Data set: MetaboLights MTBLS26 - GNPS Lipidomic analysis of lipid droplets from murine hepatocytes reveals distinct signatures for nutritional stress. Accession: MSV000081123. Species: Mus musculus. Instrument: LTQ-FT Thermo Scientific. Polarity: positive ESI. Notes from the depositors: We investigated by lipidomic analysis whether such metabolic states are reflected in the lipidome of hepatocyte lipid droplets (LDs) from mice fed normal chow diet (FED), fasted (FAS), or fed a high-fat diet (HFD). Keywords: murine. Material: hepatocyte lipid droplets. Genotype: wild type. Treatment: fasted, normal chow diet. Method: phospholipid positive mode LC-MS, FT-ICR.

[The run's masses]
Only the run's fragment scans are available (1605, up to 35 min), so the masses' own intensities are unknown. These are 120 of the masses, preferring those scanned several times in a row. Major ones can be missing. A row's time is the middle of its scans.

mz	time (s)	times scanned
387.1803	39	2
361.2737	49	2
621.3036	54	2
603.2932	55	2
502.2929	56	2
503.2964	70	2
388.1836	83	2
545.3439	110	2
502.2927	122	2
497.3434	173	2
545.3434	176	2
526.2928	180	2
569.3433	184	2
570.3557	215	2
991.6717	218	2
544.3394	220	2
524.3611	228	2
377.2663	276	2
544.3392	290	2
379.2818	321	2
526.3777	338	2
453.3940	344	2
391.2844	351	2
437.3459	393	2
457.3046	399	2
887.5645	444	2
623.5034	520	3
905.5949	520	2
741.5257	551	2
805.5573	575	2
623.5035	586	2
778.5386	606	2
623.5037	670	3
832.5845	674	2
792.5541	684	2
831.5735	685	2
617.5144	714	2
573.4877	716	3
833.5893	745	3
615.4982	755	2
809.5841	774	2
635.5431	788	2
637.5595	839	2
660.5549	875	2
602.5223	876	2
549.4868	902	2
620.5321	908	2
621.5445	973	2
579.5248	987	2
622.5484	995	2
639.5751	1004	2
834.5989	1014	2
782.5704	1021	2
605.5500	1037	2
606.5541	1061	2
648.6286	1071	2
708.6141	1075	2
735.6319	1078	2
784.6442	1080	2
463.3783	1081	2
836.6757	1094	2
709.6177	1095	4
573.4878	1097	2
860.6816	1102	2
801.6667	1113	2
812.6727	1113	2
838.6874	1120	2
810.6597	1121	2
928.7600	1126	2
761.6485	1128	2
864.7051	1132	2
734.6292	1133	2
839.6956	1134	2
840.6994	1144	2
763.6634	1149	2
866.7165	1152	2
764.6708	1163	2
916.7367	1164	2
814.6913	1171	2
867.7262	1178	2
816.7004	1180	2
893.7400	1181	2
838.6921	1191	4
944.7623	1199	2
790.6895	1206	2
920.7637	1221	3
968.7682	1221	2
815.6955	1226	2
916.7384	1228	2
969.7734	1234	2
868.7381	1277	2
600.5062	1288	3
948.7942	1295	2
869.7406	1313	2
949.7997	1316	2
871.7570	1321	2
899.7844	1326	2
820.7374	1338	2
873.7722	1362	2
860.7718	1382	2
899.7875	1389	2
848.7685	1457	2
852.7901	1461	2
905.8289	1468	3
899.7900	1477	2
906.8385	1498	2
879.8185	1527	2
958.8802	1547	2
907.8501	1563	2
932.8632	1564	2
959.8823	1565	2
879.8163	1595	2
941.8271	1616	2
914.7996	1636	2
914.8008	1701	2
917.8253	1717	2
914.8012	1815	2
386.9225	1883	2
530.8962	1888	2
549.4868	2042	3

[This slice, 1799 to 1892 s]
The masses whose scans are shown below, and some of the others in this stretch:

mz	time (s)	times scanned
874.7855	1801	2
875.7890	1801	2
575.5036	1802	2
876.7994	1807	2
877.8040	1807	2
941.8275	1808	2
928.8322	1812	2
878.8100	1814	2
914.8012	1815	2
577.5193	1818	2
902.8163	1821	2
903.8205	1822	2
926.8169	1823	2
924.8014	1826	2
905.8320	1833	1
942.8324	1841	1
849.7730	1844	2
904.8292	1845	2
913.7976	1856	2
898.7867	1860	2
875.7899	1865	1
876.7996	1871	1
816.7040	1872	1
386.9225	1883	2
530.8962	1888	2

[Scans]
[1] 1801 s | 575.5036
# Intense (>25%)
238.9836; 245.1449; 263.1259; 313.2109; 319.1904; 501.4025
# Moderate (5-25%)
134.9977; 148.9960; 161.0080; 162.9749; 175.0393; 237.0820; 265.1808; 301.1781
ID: Ion formula probably C37H67O4+. A better scan would help confirm this. Some main peaks are unassigned, so the spectrum may be mixed.

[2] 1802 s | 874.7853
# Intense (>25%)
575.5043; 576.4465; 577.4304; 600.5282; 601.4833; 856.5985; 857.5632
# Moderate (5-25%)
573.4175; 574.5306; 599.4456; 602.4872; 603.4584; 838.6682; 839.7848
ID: Ion formula probably C55H104NO6+. Some main peaks are unassigned, so the spectrum may be mixed.

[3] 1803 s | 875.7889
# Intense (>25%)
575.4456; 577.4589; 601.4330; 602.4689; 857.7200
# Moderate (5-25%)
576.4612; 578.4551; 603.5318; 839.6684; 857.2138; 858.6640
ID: Ion formula probably C55H104NO6+. What was isolated is the M+1 isotope of that ion.

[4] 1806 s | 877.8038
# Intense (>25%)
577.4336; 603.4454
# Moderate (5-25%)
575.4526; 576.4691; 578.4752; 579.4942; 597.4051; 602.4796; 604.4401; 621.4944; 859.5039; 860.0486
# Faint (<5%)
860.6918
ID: Ion formula probably C55H106NO6+. What was isolated is the M+1 isotope of that ion.

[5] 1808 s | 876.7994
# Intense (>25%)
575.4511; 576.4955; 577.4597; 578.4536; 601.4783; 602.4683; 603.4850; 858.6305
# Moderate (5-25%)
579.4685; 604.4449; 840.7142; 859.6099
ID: Composition C55H106NO6+; not identified further. A better scan would help confirm this. Some main peaks are unassigned, so the spectrum may be mixed.

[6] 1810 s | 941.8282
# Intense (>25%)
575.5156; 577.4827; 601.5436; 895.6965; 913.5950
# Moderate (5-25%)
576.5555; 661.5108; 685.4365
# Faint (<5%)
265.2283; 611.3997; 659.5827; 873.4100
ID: Ion formula probably C59H109N2O6+. This ion alone may not settle the call.
Peak formulas, by exact mass: 265.2283 C16H29N2O+; 575.5156 C36H67N2O3+; 576.5555 C41H70N+; 577.4827 C36H65O5+; 601.5436 C36H73O6+; 661.5108 C39H69N2O6+

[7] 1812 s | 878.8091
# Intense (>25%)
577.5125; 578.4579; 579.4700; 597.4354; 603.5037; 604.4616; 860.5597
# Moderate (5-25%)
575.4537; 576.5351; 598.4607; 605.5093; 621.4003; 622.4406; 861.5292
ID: Ion formula probably C55H108NO6+. A better scan would help confirm this. Some main peaks are unassigned, so the spectrum may be mixed.

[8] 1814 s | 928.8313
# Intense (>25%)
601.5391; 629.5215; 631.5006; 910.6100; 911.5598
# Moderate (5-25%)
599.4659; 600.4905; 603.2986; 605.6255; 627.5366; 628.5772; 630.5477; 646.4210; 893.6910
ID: Ion formula probably C59H110NO6+. Some main peaks are unassigned, so the spectrum may be mixed.

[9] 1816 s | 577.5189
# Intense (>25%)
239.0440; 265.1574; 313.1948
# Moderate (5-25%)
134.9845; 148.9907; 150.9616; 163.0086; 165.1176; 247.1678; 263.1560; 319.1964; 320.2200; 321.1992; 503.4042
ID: Ion formula probably C37H69O4+.

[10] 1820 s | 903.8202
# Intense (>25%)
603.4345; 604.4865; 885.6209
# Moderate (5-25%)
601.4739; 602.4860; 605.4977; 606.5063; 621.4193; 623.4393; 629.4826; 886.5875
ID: Ion formula probably C57H108NO6+. What was isolated is the M+1 isotope of that ion.

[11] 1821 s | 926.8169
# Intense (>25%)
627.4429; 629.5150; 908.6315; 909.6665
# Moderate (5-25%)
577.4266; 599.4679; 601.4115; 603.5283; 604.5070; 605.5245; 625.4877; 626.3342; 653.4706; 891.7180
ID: Ion formula probably C59H108NO6+. Some main peaks are unassigned, so the spectrum may be mixed.

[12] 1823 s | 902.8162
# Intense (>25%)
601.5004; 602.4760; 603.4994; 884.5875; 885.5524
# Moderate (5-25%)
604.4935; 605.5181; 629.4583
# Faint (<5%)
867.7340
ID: C57H108NO6+; most likely C57H104O6 as [M+NH4]+. No structure assigned. Some main peaks are unassigned, so the spectrum may be mixed.

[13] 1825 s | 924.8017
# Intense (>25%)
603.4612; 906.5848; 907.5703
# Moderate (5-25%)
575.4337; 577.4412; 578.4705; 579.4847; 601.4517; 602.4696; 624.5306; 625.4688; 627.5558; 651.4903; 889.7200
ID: Composition C57H107NNaO6+; not identified further. This ion alone may not settle the call. Some main peaks are unassigned, so the spectrum may be mixed.

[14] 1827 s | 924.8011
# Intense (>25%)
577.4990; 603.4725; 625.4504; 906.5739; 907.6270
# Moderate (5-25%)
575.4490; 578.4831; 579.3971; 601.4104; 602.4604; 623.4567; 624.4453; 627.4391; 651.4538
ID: Composition C57H107NNaO6+; not identified further. This ion alone may not settle the call. Some main peaks are unassigned, so the spectrum may be mixed.

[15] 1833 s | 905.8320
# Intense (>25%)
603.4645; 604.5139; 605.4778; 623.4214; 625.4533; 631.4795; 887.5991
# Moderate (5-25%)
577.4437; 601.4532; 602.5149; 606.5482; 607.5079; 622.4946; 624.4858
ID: Ion formula probably C57H110NO6+. What was isolated is the M+1 isotope of that ion.

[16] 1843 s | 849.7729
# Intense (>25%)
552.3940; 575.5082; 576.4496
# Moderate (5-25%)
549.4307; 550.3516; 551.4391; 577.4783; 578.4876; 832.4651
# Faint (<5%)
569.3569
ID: Ion formula probably C53H102NO6+. What was isolated is the M+1 isotope of that ion.

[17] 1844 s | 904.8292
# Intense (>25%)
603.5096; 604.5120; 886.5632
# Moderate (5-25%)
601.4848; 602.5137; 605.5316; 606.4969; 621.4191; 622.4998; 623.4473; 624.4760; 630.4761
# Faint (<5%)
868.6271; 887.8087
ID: Ion formula probably C57H110NO6+. A better scan would help confirm this. Some main peaks are unassigned, so the spectrum may be mixed.

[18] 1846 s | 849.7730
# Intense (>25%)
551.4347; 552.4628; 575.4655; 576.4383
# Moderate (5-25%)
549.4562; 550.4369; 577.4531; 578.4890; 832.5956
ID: Ion formula probably C53H102NO6+. What was isolated is the M+1 isotope of that ion.

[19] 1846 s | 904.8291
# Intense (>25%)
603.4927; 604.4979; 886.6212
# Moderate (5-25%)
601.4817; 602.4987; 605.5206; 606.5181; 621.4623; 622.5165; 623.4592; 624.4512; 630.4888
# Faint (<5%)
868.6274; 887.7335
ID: Ion formula probably C57H110NO6+. A better scan would help confirm this. Some main peaks are unassigned, so the spectrum may be mixed.

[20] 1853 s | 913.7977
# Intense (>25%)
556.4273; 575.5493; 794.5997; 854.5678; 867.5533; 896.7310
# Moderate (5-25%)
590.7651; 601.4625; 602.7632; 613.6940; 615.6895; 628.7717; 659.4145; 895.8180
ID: Ion formula probably C57H105N2O6+. This ion alone may not settle the call. Some main peaks are unassigned, so the spectrum may be mixed.

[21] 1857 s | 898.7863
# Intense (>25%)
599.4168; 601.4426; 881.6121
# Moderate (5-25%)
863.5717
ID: Ion formula probably C57H104NO6+. A better scan would help confirm this. Some main peaks are unassigned, so the spectrum may be mixed.

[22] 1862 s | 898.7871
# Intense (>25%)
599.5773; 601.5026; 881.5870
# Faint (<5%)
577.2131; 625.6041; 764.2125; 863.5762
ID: Ion formula probably C57H104NO6+. Some main peaks are unassigned, so the spectrum may be mixed.

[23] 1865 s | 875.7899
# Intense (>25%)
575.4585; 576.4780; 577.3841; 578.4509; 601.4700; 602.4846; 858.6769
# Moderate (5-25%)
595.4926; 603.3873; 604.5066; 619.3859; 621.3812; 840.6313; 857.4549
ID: Ion formula probably C55H104NO6+. What was isolated is the M+1 isotope of that ion.

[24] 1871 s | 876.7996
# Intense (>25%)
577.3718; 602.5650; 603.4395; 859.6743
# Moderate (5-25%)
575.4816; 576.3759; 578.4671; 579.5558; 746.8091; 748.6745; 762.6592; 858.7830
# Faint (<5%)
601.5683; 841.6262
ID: Ion formula probably C55H106NO6+. A better scan would help confirm this. Some main peaks are unassigned, so the spectrum may be mixed.

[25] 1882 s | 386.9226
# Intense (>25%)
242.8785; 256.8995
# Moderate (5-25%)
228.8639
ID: Reads as inorganic or metal-containing ion. A better scan would help confirm this.

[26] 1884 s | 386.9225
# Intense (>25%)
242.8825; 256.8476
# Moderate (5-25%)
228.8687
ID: Reads as inorganic or metal-containing ion.

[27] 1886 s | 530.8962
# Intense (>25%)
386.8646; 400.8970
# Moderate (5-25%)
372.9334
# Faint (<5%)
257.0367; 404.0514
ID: Reads as inorganic or metal-containing ion.

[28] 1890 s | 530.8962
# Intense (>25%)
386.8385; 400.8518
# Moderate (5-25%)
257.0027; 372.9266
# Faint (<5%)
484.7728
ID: Reads as inorganic or metal-containing ion. A better scan would help confirm this.

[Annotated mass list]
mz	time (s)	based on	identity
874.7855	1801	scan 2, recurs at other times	tentatively C55H104NO6+ (the spectrum may be mixed) (perhaps background, or a peak's tail)
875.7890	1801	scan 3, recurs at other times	perhaps an isotope peak of C55H104NO6+ (perhaps background, or a peak's tail)
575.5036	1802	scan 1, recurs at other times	tentatively C37H67O4+ (the spectrum may be mixed) (perhaps background, or a peak's tail)
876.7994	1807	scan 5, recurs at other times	probably C55H106NO6+ (the spectrum may be mixed) (perhaps background, or a peak's tail)
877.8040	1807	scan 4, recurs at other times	perhaps an isotope peak of C55H106NO6+ (perhaps background, or a peak's tail)
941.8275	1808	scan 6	tentatively C59H109N2O6+
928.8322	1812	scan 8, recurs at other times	tentatively C59H110NO6+ (the spectrum may be mixed) (perhaps background, or a peak's tail)
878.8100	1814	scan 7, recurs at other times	tentatively C55H108NO6+ (the spectrum may be mixed) (perhaps background, or a peak's tail)
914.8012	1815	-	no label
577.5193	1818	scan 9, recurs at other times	tentatively C37H69O4+ (perhaps background, or a peak's tail)
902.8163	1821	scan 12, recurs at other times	probably C57H104O6 [M+NH4]+ (the spectrum may be mixed) (perhaps background, or a peak's tail)
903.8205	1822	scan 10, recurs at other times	perhaps an isotope peak of C57H108NO6+ (perhaps background, or a peak's tail)
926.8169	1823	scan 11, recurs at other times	tentatively C59H108NO6+ (the spectrum may be mixed) (perhaps background, or a peak's tail)
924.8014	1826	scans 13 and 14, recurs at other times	probably C57H107NNaO6+ (the spectrum may be mixed) (perhaps background, or a peak's tail)
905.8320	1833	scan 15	perhaps an isotope peak of C57H110NO6+
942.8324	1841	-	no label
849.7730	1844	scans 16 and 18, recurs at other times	perhaps an isotope peak of C53H102NO6+ (perhaps background, or a peak's tail)
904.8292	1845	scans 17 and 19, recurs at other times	tentatively C57H110NO6+ (the spectrum may be mixed) (perhaps background, or a peak's tail)
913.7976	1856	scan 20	tentatively C57H105N2O6+ (the spectrum may be mixed)
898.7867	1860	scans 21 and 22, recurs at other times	tentatively C57H104NO6+ (the spectrum may be mixed) (perhaps background, or a peak's tail)
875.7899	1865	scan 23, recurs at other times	perhaps an isotope peak of C55H104NO6+ (perhaps background, or a peak's tail)
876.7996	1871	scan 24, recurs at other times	tentatively C55H106NO6+ (the spectrum may be mixed) (perhaps background, or a peak's tail)
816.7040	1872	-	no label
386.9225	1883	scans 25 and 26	probably an inorganic or metal-containing ion
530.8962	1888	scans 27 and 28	probably an inorganic or metal-containing ion